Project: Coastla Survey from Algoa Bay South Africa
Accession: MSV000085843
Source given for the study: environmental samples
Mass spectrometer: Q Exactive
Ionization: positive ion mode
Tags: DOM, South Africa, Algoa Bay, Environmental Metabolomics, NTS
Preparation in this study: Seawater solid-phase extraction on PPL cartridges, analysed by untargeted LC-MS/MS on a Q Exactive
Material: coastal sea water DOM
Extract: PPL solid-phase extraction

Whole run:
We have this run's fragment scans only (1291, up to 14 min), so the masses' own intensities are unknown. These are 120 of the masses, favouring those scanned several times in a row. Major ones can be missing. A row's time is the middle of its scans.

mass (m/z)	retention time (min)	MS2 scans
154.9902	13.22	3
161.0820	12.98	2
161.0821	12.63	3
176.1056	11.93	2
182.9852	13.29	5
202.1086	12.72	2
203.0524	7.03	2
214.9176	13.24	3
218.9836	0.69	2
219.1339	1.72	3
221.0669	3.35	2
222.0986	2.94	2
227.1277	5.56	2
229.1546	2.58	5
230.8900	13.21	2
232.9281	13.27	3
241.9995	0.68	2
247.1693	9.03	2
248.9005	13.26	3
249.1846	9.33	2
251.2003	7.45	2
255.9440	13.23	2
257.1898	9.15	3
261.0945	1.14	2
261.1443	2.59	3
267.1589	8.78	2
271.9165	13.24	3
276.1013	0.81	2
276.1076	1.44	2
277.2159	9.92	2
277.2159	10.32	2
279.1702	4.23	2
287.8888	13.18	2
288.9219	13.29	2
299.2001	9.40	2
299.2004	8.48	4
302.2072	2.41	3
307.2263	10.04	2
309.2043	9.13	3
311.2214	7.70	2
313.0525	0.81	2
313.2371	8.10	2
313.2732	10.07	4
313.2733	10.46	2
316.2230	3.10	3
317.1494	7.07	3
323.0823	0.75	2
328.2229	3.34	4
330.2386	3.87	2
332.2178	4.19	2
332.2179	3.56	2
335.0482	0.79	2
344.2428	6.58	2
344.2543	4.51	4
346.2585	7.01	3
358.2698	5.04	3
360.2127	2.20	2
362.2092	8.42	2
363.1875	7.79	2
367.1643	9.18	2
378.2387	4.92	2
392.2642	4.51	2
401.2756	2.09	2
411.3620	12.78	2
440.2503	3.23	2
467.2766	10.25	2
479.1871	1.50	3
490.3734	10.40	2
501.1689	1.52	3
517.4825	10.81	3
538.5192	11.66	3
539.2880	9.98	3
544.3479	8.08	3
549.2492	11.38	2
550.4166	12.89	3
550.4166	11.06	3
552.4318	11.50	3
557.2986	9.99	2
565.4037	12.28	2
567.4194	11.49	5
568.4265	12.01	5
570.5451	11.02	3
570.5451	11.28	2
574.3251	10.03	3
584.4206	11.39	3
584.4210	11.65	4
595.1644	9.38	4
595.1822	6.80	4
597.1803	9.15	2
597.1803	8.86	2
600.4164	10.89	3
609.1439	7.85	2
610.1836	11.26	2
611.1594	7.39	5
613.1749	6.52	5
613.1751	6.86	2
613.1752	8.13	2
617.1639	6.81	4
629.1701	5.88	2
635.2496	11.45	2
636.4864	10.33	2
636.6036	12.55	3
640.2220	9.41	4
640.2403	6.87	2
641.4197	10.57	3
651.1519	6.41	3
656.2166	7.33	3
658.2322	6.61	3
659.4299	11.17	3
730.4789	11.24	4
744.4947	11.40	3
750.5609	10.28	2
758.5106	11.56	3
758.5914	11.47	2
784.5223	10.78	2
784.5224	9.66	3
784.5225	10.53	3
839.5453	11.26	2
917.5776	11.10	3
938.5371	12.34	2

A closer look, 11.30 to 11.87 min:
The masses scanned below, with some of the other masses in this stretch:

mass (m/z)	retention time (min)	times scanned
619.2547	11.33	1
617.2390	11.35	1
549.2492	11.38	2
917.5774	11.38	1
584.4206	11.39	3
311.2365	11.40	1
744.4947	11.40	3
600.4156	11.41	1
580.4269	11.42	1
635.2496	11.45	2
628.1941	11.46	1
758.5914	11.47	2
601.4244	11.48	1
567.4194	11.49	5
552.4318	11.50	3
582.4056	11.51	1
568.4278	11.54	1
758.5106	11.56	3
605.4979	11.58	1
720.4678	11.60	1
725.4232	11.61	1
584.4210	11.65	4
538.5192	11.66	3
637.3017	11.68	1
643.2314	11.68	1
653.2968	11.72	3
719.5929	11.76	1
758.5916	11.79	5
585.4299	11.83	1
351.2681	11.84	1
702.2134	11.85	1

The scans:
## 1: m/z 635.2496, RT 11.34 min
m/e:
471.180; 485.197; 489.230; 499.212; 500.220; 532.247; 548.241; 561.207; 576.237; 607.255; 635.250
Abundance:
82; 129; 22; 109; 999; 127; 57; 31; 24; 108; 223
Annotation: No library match. Ranked ion formulas (unconfirmed): C30H44NaO11S+ 0.12; C36H35N4O7+ 0.11. Neutral losses: CO to 607.255.

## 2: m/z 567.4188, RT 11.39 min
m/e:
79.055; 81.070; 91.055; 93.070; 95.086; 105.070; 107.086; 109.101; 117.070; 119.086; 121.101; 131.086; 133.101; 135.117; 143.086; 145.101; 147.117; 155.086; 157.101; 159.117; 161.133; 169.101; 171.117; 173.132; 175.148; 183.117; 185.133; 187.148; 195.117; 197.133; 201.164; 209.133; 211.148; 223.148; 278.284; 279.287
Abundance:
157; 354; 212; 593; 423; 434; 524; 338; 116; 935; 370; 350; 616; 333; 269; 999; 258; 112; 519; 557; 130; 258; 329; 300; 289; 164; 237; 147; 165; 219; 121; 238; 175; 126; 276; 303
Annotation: The ion is C40H55O2+. (p = 1.00). Likely class: Prenol lipids.
Assigned peaks: m/z 79.055 C6H7+ | m/z 81.070 C6H9+ | m/z 91.055 C7H7+ | m/z 93.070 C7H9+ | m/z 95.086 C7H11+ | m/z 105.070 C8H9+ | m/z 107.086 C8H11+ | m/z 109.101 C8H13+ | m/z 117.070 C9H9+ | m/z 119.086 C9H11+ | m/z 121.101 C9H13+ | m/z 131.086 C10H11+ | m/z 133.101 C10H13+ | m/z 135.117 C10H15+ | m/z 143.086 C11H11+ | m/z 145.101 C11H13+ | m/z 147.117 C11H15+ | m/z 155.086 C12H11+ | m/z 157.101 C12H13+ | m/z 159.117 C12H15+ | m/z 161.133 C12H17+ | m/z 169.101 C13H13+ | m/z 171.117 C13H15+ | m/z 173.132 C13H17+ | m/z 175.148 C13H19+ | m/z 183.117 C14H15+ | m/z 185.133 C14H17+ | m/z 187.148 C14H19+ | m/z 195.117 C15H15+ | m/z 197.133 C15H17+ | m/z 201.164 C15H21+ | m/z 209.133 C16H17+ | m/z 211.148 C16H19+ | m/z 223.148 C17H19+

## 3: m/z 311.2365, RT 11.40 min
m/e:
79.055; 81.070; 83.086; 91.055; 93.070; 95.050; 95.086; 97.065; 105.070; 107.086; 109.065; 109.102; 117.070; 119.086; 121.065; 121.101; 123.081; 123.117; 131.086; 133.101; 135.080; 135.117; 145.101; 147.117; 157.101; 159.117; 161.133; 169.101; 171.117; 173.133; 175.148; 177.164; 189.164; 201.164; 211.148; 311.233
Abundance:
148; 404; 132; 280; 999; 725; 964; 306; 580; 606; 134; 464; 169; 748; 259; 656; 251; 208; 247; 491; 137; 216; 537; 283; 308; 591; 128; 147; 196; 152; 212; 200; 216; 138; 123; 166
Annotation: The ion is C22H31O+. (p = 0.99).
Assigned peaks: m/z 79.055 C6H7+ | m/z 81.070 C6H9+ | m/z 83.086 C6H11+ | m/z 91.055 C7H7+ | m/z 93.070 C7H9+ | m/z 95.050 C6H7O+ | m/z 95.086 C7H11+ | m/z 97.065 C6H9O+ | m/z 105.070 C8H9+ | m/z 107.086 C8H11+ | m/z 109.065 C7H9O+ | m/z 109.102 C8H13+ | m/z 117.070 C9H9+ | m/z 119.086 C9H11+ | m/z 121.065 C8H9O+ | m/z 121.101 C9H13+ | m/z 123.081 C8H11O+ | m/z 123.117 C9H15+ | m/z 131.086 C10H11+ | m/z 133.101 C10H13+ | m/z 135.080 C9H11O+ | m/z 135.117 C10H15+ | m/z 145.101 C11H13+ | m/z 147.117 C11H15+ | m/z 157.101 C12H13+ | m/z 159.117 C12H15+ | m/z 161.133 C12H17+ | m/z 169.101 C13H13+ | m/z 171.117 C13H15+ | m/z 173.133 C13H17+ | m/z 175.148 C13H19+ | m/z 177.164 C13H21+ | m/z 189.164 C14H21+ | m/z 201.164 C15H21+ | m/z 211.148 C16H19+

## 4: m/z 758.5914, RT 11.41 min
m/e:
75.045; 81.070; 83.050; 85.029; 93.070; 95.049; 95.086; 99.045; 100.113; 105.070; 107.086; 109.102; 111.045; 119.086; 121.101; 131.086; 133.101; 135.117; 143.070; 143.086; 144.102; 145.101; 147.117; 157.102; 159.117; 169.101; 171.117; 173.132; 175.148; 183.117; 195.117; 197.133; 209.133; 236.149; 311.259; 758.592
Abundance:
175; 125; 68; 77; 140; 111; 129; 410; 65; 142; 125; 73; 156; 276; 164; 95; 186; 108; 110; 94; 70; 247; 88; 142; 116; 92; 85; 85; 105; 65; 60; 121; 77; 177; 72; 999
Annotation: DGTS or DGTA betaine lipid; DGTS 36:5; C46H79NO7; [M+H]+.
Assigned peaks: m/z 75.045 C3H7O2+ | m/z 81.070 C6H9+ | m/z 83.050 C5H7O+ | m/z 85.029 C4H5O2+ | m/z 93.070 C7H9+ | m/z 95.049 C6H7O+ | m/z 95.086 C7H11+ | m/z 99.045 C5H7O2+ | m/z 100.113 C6H14N+ | m/z 105.070 C8H9+ | m/z 107.086 C8H11+ | m/z 109.102 C8H13+ | m/z 111.045 C6H7O2+ | m/z 119.086 C9H11+ | m/z 121.101 C9H13+ | m/z 131.086 C10H11+ | m/z 133.101 C10H13+ | m/z 135.117 C10H15+ | m/z 143.070 C7H11O3+ | m/z 143.086 C11H11+ | m/z 144.102 C7H14NO2+ | m/z 145.101 C11H13+ | m/z 147.117 C11H15+ | m/z 157.102 C12H13+ | m/z 159.117 C12H15+ | m/z 169.101 C13H13+ | m/z 171.117 C13H15+ | m/z 173.132 C13H17+ | m/z 175.148 C13H19+ | m/z 183.117 C14H15+ | m/z 195.117 C15H15+ | m/z 197.133 C15H17+ | m/z 209.133 C16H17+ | m/z 236.149 C10H22NO5+ | m/z 311.259 C19H35O3+ | m/z 758.592 precursor

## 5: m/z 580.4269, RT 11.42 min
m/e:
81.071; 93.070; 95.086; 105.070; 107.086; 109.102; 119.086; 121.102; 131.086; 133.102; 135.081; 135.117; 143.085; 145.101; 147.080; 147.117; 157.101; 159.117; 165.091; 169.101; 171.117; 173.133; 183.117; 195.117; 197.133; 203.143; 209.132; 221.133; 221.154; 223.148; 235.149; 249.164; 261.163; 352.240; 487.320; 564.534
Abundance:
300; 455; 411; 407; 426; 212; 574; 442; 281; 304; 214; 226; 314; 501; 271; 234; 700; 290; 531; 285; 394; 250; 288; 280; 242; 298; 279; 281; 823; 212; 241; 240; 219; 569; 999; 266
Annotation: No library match. Formula: undetermined. Fragments with one fitting formula: 173.133 C13H17+, 171.117 C13H15+, 169.101 C13H13+, 165.091 C10H13O2+, 159.117 C12H15+, 157.101 C12H13+, 147.117 C11H15+, 147.080 C10H11O+, 145.101 C11H13+, 143.085 C11H11+, 135.117 C10H15+, 135.081 C9H11O+, 133.102 C10H13+, 131.086 C10H11+, 121.102 C9H13+, 119.086 C9H11+, 109.102 C8H13+, 107.086 C8H11+, 105.070 C8H9+, 95.086 C7H11+, 93.070 C7H9+, 81.071 C6H9+.

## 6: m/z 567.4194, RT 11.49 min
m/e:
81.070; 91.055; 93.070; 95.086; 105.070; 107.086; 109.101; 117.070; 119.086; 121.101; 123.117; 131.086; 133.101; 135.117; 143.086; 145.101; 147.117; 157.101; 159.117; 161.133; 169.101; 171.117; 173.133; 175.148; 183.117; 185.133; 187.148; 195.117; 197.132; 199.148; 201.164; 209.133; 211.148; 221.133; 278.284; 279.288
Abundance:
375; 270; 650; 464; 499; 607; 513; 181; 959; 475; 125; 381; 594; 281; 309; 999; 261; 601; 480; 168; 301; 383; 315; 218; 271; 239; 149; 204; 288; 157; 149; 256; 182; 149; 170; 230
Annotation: The ion is C40H55O2+. (p = 1.00). Likely class: Prenol lipids.
Assigned peaks: m/z 81.070 C6H9+ | m/z 91.055 C7H7+ | m/z 93.070 C7H9+ | m/z 95.086 C7H11+ | m/z 105.070 C8H9+ | m/z 107.086 C8H11+ | m/z 109.101 C8H13+ | m/z 117.070 C9H9+ | m/z 119.086 C9H11+ | m/z 121.101 C9H13+ | m/z 123.117 C9H15+ | m/z 131.086 C10H11+ | m/z 133.101 C10H13+ | m/z 135.117 C10H15+ | m/z 143.086 C11H11+ | m/z 145.101 C11H13+ | m/z 147.117 C11H15+ | m/z 157.101 C12H13+ | m/z 159.117 C12H15+ | m/z 161.133 C12H17+ | m/z 169.101 C13H13+ | m/z 171.117 C13H15+ | m/z 173.133 C13H17+ | m/z 175.148 C13H19+ | m/z 183.117 C14H15+ | m/z 185.133 C14H17+ | m/z 187.148 C14H19+ | m/z 195.117 C15H15+ | m/z 197.132 C15H17+ | m/z 199.148 C15H19+ | m/z 201.164 C15H21+ | m/z 209.133 C16H17+ | m/z 211.148 C16H19+ | m/z 221.133 C17H17+

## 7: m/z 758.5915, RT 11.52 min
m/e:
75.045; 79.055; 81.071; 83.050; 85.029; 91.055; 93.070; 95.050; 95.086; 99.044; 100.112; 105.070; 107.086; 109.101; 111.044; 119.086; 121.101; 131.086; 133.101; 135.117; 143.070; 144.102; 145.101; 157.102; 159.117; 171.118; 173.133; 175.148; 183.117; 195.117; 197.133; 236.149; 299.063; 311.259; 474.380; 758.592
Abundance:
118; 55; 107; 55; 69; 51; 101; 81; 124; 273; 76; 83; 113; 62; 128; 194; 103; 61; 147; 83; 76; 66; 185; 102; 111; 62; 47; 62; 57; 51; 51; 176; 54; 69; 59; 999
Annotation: DGTS 36:5, C46H79NO7, [M+H]+; DGTS or DGTA betaine lipid by its class-specific fragments.
Assigned peaks: m/z 75.045 C3H7O2+ | m/z 79.055 C6H7+ | m/z 81.071 C6H9+ | m/z 83.050 C5H7O+ | m/z 85.029 C4H5O2+ | m/z 91.055 C7H7+ | m/z 93.070 C7H9+ | m/z 95.050 C6H7O+ | m/z 95.086 C7H11+ | m/z 99.044 C5H7O2+ | m/z 100.112 C6H14N+ | m/z 105.070 C8H9+ | m/z 107.086 C8H11+ | m/z 109.101 C8H13+ | m/z 111.044 C6H7O2+ | m/z 119.086 C9H11+ | m/z 121.101 C9H13+ | m/z 131.086 C10H11+ | m/z 133.101 C10H13+ | m/z 135.117 C10H15+ | m/z 143.070 C7H11O3+ | m/z 144.102 C7H14NO2+ | m/z 145.101 C11H13+ | m/z 157.102 C12H13+ | m/z 159.117 C12H15+ | m/z 171.118 C13H15+ | m/z 173.133 C13H17+ | m/z 175.148 C13H19+ | m/z 183.117 C14H15+ | m/z 195.117 C15H15+ | m/z 197.133 C15H17+ | m/z 236.149 C10H22NO5+ | m/z 311.259 C19H35O3+ | m/z 474.380 C26H52NO6+ | m/z 758.592 precursor

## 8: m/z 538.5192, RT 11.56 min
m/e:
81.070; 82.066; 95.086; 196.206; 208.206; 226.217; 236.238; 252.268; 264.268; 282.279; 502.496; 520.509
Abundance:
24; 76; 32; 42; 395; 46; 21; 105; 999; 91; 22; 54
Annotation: ceramide; Cer 34:1;O2; C34H67NO3; [M+H]+. Only the total of carbons and double bonds is known.
Assigned peaks: m/z 82.066 C5H8N+ | m/z 196.206 C13H26N+ | m/z 208.206 C14H26N+ | m/z 226.217 C14H28NO+ | m/z 252.268 C17H34N+ | m/z 264.268 C18H34N+ | m/z 282.279 C18H36NO+ | m/z 520.509 C34H66NO2+

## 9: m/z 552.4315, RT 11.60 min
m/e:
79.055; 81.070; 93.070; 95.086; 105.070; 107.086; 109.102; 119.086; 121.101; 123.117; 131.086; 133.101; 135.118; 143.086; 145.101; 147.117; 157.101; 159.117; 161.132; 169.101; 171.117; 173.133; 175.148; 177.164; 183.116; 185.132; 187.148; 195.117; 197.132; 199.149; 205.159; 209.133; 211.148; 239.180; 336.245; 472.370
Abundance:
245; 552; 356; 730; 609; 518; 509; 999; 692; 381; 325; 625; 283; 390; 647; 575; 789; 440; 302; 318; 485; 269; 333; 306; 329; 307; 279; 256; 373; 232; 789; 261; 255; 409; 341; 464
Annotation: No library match. Formula: undetermined. Fragments with one fitting formula: 173.133 C13H17+, 171.117 C13H15+, 169.101 C13H13+, 161.132 C12H17+, 159.117 C12H15+, 157.101 C12H13+, 147.117 C11H15+, 145.101 C11H13+, 143.086 C11H11+, 135.118 C10H15+, 133.101 C10H13+, 131.086 C10H11+, 123.117 C9H15+, 121.101 C9H13+, 119.086 C9H11+, 109.102 C8H13+, 107.086 C8H11+, 105.070 C8H9+, 95.086 C7H11+, 93.070 C7H9+, 81.070 C6H9+, 79.055 C6H7+.

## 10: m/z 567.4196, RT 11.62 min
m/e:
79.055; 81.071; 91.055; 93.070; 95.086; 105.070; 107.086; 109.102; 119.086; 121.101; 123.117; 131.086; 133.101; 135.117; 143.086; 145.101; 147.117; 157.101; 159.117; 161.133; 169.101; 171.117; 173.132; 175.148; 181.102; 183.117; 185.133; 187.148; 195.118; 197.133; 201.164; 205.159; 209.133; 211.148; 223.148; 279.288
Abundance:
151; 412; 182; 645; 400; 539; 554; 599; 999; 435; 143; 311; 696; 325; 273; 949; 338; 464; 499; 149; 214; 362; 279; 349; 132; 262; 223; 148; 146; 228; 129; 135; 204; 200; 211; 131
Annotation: The ion is C40H55O2+. (p = 1.00). Likely class: Prenol lipids.
Assigned peaks: m/z 79.055 C6H7+ | m/z 81.071 C6H9+ | m/z 91.055 C7H7+ | m/z 93.070 C7H9+ | m/z 95.086 C7H11+ | m/z 105.070 C8H9+ | m/z 107.086 C8H11+ | m/z 109.102 C8H13+ | m/z 119.086 C9H11+ | m/z 121.101 C9H13+ | m/z 123.117 C9H15+ | m/z 131.086 C10H11+ | m/z 133.101 C10H13+ | m/z 135.117 C10H15+ | m/z 143.086 C11H11+ | m/z 145.101 C11H13+ | m/z 147.117 C11H15+ | m/z 157.101 C12H13+ | m/z 159.117 C12H15+ | m/z 161.133 C12H17+ | m/z 169.101 C13H13+ | m/z 171.117 C13H15+ | m/z 173.132 C13H17+ | m/z 175.148 C13H19+ | m/z 181.102 C14H13+ | m/z 183.117 C14H15+ | m/z 185.133 C14H17+ | m/z 187.148 C14H19+ | m/z 195.118 C15H15+ | m/z 197.133 C15H17+ | m/z 201.164 C15H21+ | m/z 205.159 C14H21O+ | m/z 209.133 C16H17+ | m/z 211.148 C16H19+ | m/z 223.148 C17H19+

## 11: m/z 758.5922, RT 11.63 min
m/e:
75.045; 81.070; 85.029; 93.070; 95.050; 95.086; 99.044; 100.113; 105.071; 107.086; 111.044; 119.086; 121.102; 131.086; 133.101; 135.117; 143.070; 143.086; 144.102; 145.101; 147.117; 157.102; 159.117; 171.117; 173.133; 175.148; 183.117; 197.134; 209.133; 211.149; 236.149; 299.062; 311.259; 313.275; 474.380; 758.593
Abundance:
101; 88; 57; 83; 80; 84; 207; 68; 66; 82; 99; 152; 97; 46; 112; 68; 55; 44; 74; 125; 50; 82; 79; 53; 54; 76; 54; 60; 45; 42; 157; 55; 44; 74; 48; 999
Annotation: [M+H]+ of DGTS 36:5, C46H79NO7 (rule-based lipid annotation).
Assigned peaks: m/z 75.045 C3H7O2+ | m/z 81.070 C6H9+ | m/z 85.029 C4H5O2+ | m/z 93.070 C7H9+ | m/z 95.050 C6H7O+ | m/z 95.086 C7H11+ | m/z 99.044 C5H7O2+ | m/z 100.113 C6H14N+ | m/z 105.071 C8H9+ | m/z 107.086 C8H11+ | m/z 111.044 C6H7O2+ | m/z 119.086 C9H11+ | m/z 121.102 C9H13+ | m/z 131.086 C10H11+ | m/z 133.101 C10H13+ | m/z 135.117 C10H15+ | m/z 143.070 C7H11O3+ | m/z 143.086 C11H11+ | m/z 144.102 C7H14NO2+ | m/z 145.101 C11H13+ | m/z 147.117 C11H15+ | m/z 157.102 C12H13+ | m/z 159.117 C12H15+ | m/z 171.117 C13H15+ | m/z 173.133 C13H17+ | m/z 175.148 C13H19+ | m/z 183.117 C14H15+ | m/z 197.134 C15H17+ | m/z 209.133 C16H17+ | m/z 211.149 C16H19+ | m/z 236.149 C10H22NO5+ | m/z 311.259 C19H35O3+ | m/z 313.275 C19H37O3+ | m/z 474.380 C26H52NO6+ | m/z 758.593 precursor

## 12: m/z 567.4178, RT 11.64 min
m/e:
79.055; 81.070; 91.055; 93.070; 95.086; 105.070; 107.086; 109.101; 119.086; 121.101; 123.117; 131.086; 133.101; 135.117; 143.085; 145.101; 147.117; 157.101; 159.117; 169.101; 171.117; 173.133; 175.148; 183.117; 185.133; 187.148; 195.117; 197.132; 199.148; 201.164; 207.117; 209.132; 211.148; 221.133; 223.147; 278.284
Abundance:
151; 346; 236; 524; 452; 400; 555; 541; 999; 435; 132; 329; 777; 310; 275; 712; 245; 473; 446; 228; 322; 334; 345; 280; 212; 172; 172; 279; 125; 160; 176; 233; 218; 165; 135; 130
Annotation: The ion is C40H55O2+. (p = 1.00). Likely class: Prenol lipids.
Assigned peaks: m/z 79.055 C6H7+ | m/z 81.070 C6H9+ | m/z 91.055 C7H7+ | m/z 93.070 C7H9+ | m/z 95.086 C7H11+ | m/z 105.070 C8H9+ | m/z 107.086 C8H11+ | m/z 109.101 C8H13+ | m/z 119.086 C9H11+ | m/z 121.101 C9H13+ | m/z 123.117 C9H15+ | m/z 131.086 C10H11+ | m/z 133.101 C10H13+ | m/z 135.117 C10H15+ | m/z 143.085 C11H11+ | m/z 145.101 C11H13+ | m/z 147.117 C11H15+ | m/z 157.101 C12H13+ | m/z 159.117 C12H15+ | m/z 169.101 C13H13+ | m/z 171.117 C13H15+ | m/z 173.133 C13H17+ | m/z 175.148 C13H19+ | m/z 183.117 C14H15+ | m/z 185.133 C14H17+ | m/z 187.148 C14H19+ | m/z 195.117 C15H15+ | m/z 197.132 C15H17+ | m/z 199.148 C15H19+ | m/z 201.164 C15H21+ | m/z 207.117 C16H15+ | m/z 209.132 C16H17+ | m/z 211.148 C16H19+ | m/z 221.133 C17H17+

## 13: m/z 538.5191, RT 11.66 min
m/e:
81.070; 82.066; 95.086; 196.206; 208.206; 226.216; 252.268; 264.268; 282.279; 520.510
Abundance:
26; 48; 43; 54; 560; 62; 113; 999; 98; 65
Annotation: Fragments are those of a ceramide. Mass fits Cer 34:1;O2, C34H67NO3, as [M+H]+.
Assigned peaks: m/z 82.066 C5H8N+ | m/z 95.086 C7H11+ | m/z 196.206 C13H26N+ | m/z 208.206 C14H26N+ | m/z 226.216 C14H28NO+ | m/z 252.268 C17H34N+ | m/z 264.268 C18H34N+ | m/z 282.279 C18H36NO+ | m/z 520.510 C34H66NO2+

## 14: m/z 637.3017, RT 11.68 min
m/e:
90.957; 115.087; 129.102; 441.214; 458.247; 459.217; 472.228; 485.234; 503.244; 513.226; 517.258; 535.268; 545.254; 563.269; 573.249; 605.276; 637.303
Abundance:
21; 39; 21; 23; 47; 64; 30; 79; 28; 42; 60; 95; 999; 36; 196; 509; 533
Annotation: Likely formula C37H40N4O6 ([M+H]+, ion C37H41N4O6+). (p = 0.99).
Structure candidates for C37H40N4O6 [M+H]+, most likely first: C=Cc1c(C)c2cc3nc(c(CC(=O)OC)c4nc(cc5[nH]c(cc1[nH]2)c(C)c5CC)C(C)=C4C(=O)OC)C(=CCC(=O)OC)C3C (0.26) | C=Cc1c(C)c2cc3nc(c(CCC(=O)OC)c4nc(cc5[nH]c(cc1[nH]2)c(C)c5CC)C(C)=C4C(=O)OC)C(CCC(=O)O)=C3C (0.03) | other (0.71)
Assigned peaks: m/z 459.217 C29H31O5+ | m/z 545.254 C34H33N4O3+ | m/z 573.249 C35H33N4O4+ | m/z 605.276 C36H37N4O5+ | m/z 637.303 precursor

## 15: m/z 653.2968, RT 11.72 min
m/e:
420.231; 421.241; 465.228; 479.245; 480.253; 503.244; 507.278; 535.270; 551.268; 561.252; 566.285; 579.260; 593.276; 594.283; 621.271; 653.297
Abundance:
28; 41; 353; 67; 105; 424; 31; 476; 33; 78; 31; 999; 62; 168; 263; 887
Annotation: Likely formula C37H40N4O7 ([M+H]+, ion C37H41N4O7+). (p = 0.96). Likely class: Tetrapyrroles and derivatives.
Structure candidates for C37H40N4O7 [M+H]+, most likely first: C=Cc1c(C)c2cc3nc(c4c5nc(cc6[nH]c(cc1[nH]2)c(C)c6CC)C(C)=C5C(=O)OC4(OC)C(=O)OC)C(CCC(=O)OC)C3C (0.30) | C=Cc1c2[nH]c(c1C)C=C1N=C(C(=C(O)C(=O)OC)C3=NC(=CC4=NC(=C2)C(C)=C4CC)C(C)=C3C(=O)OC)C(CCC(=O)OC)C1C (0.24) | CCC1=C(C=O)c2cc3[nH]c(cc4nc(c5c6[nH]c(cc1n2)c(C)c6C(=O)C5(OC)C(=O)OC)C(CCC(=O)OC)C4C)c(C)c3CC (in silico) (0.03) | other (0.43)
Assigned peaks: m/z 480.253 C32H34NO3+ | m/z 579.260 C34H35N4O5+ | m/z 593.276 C35H37N4O5+ | m/z 594.283 C35H38N4O5+• | m/z 621.271 C36H37N4O6+ | m/z 653.297 precursor

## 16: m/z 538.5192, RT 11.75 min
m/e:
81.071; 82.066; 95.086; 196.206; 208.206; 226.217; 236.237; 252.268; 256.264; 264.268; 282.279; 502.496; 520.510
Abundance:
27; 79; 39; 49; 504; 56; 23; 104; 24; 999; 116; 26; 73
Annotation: ceramide; Cer 34:1;O2; C34H67NO3; [M+H]+.
Assigned peaks: m/z 82.066 C5H8N+ | m/z 196.206 C13H26N+ | m/z 208.206 C14H26N+ | m/z 226.217 C14H28NO+ | m/z 252.268 C17H34N+ | m/z 264.268 C18H34N+ | m/z 282.279 C18H36NO+ | m/z 520.510 C34H66NO2+

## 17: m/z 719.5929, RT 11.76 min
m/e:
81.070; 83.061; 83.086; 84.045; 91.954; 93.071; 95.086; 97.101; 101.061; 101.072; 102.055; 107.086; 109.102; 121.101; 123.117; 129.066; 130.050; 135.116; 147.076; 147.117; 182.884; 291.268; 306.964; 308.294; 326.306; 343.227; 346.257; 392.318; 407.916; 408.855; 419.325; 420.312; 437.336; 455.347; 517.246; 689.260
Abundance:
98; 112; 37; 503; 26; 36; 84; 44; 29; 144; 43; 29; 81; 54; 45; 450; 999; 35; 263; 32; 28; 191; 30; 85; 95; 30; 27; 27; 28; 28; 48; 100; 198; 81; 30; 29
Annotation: Tentative composition C43H79N2O6+. (p = 0.69).
Structure candidates for C43H78N2O6 [M+H]+, most likely first: CCCCCCCCC=CCCCCCCCC(=O)OC(CCCCCCCC=CCCCCCCCC)CC(=O)NC(CCC(N)=O)C(=O)O (in silico) (0.11) | CCCCCCCCC=CCCCCCCCC(=O)OC(C=CCCCCCCCC)CCCCCCCCC(=O)NC(CCC(N)=O)C(=O)O (in silico) (0.03) | CCCCCCC=CCCCCCCCC(=O)OC(CCCC=CCCCCCCCC)CCCCCCCC(=O)NC(CCC(N)=O)C(=O)O (in silico) (0.03) | other (0.83)
Assigned peaks: m/z 81.070 C6H9+ | m/z 83.061 C4H7N2+ | m/z 84.045 C4H6NO+ | m/z 95.086 C7H11+ | m/z 97.101 C7H13+ | m/z 101.072 C4H9N2O+ | m/z 102.055 C4H8NO2+ | m/z 109.102 C8H13+ | m/z 121.101 C9H13+ | m/z 123.117 C9H15+ | m/z 129.066 C5H9N2O2+ | m/z 130.050 C5H8NO3+ | m/z 147.076 C5H11N2O3+ | m/z 291.268 C20H35O+ | m/z 326.306 C20H40NO2+ | m/z 420.312 C25H42NO4+

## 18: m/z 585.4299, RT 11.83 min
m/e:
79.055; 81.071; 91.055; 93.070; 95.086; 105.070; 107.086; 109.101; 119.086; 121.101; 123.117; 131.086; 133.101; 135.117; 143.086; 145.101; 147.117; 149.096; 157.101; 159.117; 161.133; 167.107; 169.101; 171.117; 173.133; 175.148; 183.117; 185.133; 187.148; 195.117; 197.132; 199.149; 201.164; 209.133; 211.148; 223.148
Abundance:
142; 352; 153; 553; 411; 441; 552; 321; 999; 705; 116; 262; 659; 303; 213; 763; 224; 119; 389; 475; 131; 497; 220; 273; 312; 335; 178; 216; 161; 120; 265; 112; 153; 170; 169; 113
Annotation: [M+H]+ of C40H56O3. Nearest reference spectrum Antheraxanthin, CC(C=CC=C(C)C=CC1=C(C)CC(O)CC1(C)C)=CC=CC=C(C)C=CC=C(C)C=CC12OC1(C)CC(O)CC2(C)C; the fit is partial, so an isomer is as likely. Compound class: Lipids and lipid-like molecules / Prenol lipids.
Assigned peaks: m/z 93.070 C7H9+ | m/z 95.086 C7H11+ | m/z 105.070 C8H9+ | m/z 107.086 C8H11+ | m/z 109.101 C8H13+ | m/z 119.086 C9H11+ | m/z 121.101 C9H13+ | m/z 131.086 C10H11+ | m/z 133.101 C10H13+ | m/z 135.117 C10H15+ | m/z 143.086 C11H11+ | m/z 145.101 C11H13+ | m/z 147.117 C11H15+ | m/z 157.101 C12H13+ | m/z 159.117 C12H15+ | m/z 161.133 C12H17+ | m/z 169.101 C13H13+ | m/z 171.117 C13H15+ | m/z 173.133 C13H17+ | m/z 175.148 C13H19+ | m/z 183.117 C14H15+ | m/z 185.133 C14H17+ | m/z 187.148 C14H19+ | m/z 195.117 C15H15+ | m/z 197.132 C15H17+ | m/z 199.149 C15H19+ | m/z 201.164 C15H21+ | m/z 209.133 C16H17+ | m/z 211.148 C16H19+ | m/z 223.148 C17H19+

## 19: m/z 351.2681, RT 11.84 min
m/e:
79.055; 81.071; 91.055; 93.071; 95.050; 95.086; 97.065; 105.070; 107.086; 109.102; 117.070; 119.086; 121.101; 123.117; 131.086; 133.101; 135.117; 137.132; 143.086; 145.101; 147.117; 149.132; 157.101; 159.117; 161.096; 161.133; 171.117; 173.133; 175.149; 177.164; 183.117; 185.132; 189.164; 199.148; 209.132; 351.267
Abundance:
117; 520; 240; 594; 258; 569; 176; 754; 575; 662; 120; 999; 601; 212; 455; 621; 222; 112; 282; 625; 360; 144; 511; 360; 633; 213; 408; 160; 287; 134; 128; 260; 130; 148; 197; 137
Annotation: The ion is C25H35O+. (p = 1.00).
Assigned peaks: m/z 79.055 C6H7+ | m/z 81.071 C6H9+ | m/z 91.055 C7H7+ | m/z 93.071 C7H9+ | m/z 95.050 C6H7O+ | m/z 95.086 C7H11+ | m/z 97.065 C6H9O+ | m/z 105.070 C8H9+ | m/z 107.086 C8H11+ | m/z 109.102 C8H13+ | m/z 117.070 C9H9+ | m/z 119.086 C9H11+ | m/z 121.101 C9H13+ | m/z 123.117 C9H15+ | m/z 131.086 C10H11+ | m/z 133.101 C10H13+ | m/z 135.117 C10H15+ | m/z 137.132 C10H17+ | m/z 143.086 C11H11+ | m/z 145.101 C11H13+ | m/z 147.117 C11H15+ | m/z 149.132 C11H17+ | m/z 157.101 C12H13+ | m/z 159.117 C12H15+ | m/z 161.096 C11H13O+ | m/z 161.133 C12H17+ | m/z 171.117 C13H15+ | m/z 173.133 C13H17+ | m/z 175.149 C13H19+ | m/z 177.164 C13H21+ | m/z 183.117 C14H15+ | m/z 185.132 C14H17+ | m/z 189.164 C14H21+ | m/z 199.148 C15H19+ | m/z 209.132 C16H17+ | m/z 351.267 precursor

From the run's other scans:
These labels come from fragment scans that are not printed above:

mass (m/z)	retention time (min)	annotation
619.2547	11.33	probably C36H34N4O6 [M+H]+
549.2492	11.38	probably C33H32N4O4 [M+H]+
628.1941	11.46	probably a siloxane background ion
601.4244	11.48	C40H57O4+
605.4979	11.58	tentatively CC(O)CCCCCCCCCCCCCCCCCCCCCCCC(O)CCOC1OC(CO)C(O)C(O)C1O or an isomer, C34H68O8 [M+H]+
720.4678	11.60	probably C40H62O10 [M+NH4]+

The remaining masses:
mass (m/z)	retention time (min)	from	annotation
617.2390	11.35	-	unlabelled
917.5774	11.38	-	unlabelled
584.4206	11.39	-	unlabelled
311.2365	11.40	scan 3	C22H31O+
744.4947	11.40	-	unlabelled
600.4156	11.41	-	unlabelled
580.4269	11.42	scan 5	unlabelled
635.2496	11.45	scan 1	unlabelled
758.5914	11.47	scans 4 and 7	DGTS 36:5, C46H79NO7 [M+H]+
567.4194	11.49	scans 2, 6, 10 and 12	C40H55O2+
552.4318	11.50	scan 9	unlabelled
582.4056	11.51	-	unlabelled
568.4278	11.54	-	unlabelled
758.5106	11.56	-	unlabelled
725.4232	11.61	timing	probably [M+Na]+ of the molecule that gives 720.4678 (C40H62O10)
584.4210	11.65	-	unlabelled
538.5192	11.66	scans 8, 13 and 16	Cer 34:1;O2, C34H67NO3 [M+H]+
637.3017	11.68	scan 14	probably C37H40N4O6 [M+H]+
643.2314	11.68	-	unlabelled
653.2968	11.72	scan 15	probably C37H40N4O7 [M+H]+
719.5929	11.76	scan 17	tentatively C43H79N2O6+
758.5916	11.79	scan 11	DGTS 36:5, C46H79NO7 [M+H]+
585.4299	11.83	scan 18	tentatively Antheraxanthin or an isomer, C40H56O3 [M+H]+
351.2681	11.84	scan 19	C25H35O+
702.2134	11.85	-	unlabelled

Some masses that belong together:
- At 11.60 min, 2 masses probably come from one molecule, C40H62O10: 720.4678 [M+NH4]+ and 725.4232 [M+Na]+.